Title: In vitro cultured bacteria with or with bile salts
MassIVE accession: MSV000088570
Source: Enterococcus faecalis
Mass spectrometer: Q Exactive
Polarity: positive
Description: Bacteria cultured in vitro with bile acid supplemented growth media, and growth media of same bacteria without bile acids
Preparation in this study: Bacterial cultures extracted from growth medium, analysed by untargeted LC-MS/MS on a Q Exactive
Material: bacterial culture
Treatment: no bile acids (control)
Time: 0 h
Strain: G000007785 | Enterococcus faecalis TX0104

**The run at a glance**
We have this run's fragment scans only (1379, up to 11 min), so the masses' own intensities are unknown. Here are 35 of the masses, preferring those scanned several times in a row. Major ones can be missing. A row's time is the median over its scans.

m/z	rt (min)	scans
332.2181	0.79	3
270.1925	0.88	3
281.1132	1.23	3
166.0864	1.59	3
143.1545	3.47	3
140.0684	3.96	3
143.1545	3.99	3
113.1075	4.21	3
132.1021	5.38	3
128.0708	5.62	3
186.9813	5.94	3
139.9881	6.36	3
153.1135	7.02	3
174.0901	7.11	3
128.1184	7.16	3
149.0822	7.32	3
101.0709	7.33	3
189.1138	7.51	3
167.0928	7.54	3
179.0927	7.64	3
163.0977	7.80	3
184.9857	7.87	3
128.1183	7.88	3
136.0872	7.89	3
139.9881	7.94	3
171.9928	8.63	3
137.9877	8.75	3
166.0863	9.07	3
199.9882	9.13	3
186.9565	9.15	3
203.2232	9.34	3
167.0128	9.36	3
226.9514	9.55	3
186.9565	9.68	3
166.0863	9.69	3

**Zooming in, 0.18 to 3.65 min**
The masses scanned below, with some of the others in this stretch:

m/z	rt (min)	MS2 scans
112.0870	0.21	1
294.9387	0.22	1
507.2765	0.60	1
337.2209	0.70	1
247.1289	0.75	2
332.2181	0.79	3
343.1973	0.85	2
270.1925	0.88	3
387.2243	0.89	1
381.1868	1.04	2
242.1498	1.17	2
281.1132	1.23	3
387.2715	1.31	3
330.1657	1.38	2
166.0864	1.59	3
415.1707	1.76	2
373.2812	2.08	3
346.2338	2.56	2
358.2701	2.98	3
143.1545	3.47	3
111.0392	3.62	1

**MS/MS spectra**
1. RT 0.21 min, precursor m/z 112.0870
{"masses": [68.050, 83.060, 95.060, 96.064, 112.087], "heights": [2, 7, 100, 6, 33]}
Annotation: Tentatively Histamine, NCCc1c[nH]cn1 (C5H9N3, [M+H]+). Confidence 0.53.
Ranked candidates for C5H9N3 [M+H]+: Histamine, NCCc1c[nH]cn1: 0.53 | something else: 0.47
Fragment ions: 112.087 precursor | 95.060 C5H7N2+ | 83.060 C4H7N2+

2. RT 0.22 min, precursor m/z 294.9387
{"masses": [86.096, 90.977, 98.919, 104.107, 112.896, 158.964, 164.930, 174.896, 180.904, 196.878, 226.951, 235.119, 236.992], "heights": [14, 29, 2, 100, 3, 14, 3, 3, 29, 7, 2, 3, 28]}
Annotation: Likely salt cluster ion. This scan alone may not settle the call. Confidence 0.78.

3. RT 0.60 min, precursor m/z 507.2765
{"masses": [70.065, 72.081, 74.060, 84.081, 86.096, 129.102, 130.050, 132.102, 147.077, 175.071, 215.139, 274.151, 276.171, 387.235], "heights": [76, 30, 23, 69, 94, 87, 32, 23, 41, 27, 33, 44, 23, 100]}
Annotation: Low-mass fragments fit 147.077 C5H11N2O3+, 132.102 C6H14NO2+, 130.050 C5H8NO3+, 86.096 C5H12N+, 84.081 C5H10N+, 74.060 C3H8NO+, 72.081 C4H10N+, 70.065 C4H8N+. Often a marker: 86.096 (leucine or isoleucine immonium), 84.081 (lysine or pipecolate immonium), 70.065 (proline immonium); isomers are possible.

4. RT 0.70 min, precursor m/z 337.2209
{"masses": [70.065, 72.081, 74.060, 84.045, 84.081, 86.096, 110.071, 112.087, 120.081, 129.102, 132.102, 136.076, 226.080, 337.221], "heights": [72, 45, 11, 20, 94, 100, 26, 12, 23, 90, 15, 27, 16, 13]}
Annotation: Low-mass fragments fit 136.076 C8H10NO+, 132.102 C6H14NO2+, 120.081 C8H10N+, 112.087 C5H10N3+, 110.071 C5H8N3+, 86.096 C5H12N+, 84.081 C5H10N+, 84.045 C4H6NO+, 74.060 C3H8NO+, 72.081 C4H10N+, 70.065 C4H8N+. Often a marker: 136.076 (tyrosine immonium), 120.081 (phenylalanine immonium), 110.071 (histidine immonium); isomers are possible.

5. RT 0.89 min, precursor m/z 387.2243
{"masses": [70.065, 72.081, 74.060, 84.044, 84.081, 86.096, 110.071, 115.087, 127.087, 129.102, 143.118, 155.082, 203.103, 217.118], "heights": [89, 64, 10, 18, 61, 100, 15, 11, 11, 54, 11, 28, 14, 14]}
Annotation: Tentative composition C17H31N4O6+. Confidence 0.69.
Fragment ions: 217.118 C9H17N2O4+ | 203.103 C8H15N2O4+ | 155.082 C7H11N2O2+ | 143.118 C7H15N2O+ | 127.087 C6H11N2O+ | 115.087 C5H11N2O+ | 110.071 C5H8N3+ | 86.096 C5H12N+ | 84.081 C5H10N+ | 84.044 C4H6NO+ | 74.060 C3H8NO+ | 72.081 C4H10N+ | 70.065 C4H8N+

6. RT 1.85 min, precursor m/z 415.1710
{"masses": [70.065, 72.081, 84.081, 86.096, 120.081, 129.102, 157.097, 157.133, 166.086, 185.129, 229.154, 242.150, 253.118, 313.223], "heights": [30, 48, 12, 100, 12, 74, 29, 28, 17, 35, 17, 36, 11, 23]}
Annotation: Tentative composition C18H27N2O9+. Confidence 0.64.
Fragment ions: 253.118 C12H17N2O4+ | 229.154 C11H21N2O3+ | 185.129 C9H17N2O2+ | 166.086 C9H12NO2+ | 157.133 C8H17N2O+ | 157.097 C7H13N2O2+ | 120.081 C8H10N+ | 86.096 C5H12N+ | 84.081 C5H10N+ | 72.081 C4H10N+ | 70.065 C4H8N+

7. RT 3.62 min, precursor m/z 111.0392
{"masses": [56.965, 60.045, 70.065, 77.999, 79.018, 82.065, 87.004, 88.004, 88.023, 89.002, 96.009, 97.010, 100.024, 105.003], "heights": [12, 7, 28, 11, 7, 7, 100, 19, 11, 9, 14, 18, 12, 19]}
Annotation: Low-mass fragments fit 60.045 C2H6NO+.

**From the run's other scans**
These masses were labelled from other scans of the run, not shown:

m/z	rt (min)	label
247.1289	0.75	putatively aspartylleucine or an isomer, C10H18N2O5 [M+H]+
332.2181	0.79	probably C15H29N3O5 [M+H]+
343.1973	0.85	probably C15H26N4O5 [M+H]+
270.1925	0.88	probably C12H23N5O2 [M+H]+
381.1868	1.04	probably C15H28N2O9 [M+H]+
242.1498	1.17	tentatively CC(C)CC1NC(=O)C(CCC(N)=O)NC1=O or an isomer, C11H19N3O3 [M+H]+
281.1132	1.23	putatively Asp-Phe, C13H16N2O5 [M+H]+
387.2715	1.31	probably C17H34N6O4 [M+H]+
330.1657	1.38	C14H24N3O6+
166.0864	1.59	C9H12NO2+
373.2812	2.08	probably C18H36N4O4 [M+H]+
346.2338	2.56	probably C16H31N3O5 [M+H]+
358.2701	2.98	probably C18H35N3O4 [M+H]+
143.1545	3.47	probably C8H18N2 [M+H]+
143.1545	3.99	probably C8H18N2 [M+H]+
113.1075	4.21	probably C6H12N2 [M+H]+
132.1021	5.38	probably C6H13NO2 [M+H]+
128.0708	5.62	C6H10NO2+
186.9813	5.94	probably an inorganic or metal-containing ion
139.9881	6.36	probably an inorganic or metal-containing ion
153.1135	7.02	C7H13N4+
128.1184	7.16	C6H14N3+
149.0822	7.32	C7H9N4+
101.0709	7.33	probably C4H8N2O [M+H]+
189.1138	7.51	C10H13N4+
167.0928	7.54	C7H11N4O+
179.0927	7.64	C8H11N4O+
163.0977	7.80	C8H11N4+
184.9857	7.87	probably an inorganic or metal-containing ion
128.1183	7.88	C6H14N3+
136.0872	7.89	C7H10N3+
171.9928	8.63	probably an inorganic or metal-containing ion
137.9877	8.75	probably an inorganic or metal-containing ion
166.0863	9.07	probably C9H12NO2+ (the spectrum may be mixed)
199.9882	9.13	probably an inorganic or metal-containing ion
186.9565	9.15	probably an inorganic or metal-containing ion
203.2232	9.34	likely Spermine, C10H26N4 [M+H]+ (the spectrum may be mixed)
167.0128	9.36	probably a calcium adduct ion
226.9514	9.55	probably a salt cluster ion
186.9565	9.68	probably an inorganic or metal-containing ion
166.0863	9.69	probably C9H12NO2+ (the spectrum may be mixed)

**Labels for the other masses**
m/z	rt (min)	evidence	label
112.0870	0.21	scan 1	tentatively Histamine, C5H9N3 [M+H]+
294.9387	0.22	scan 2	probably a salt cluster ion
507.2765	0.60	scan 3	no label
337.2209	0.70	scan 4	no label
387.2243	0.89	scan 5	tentatively C17H31N4O6+
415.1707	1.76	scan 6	tentatively C18H27N2O9+
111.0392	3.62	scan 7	no label
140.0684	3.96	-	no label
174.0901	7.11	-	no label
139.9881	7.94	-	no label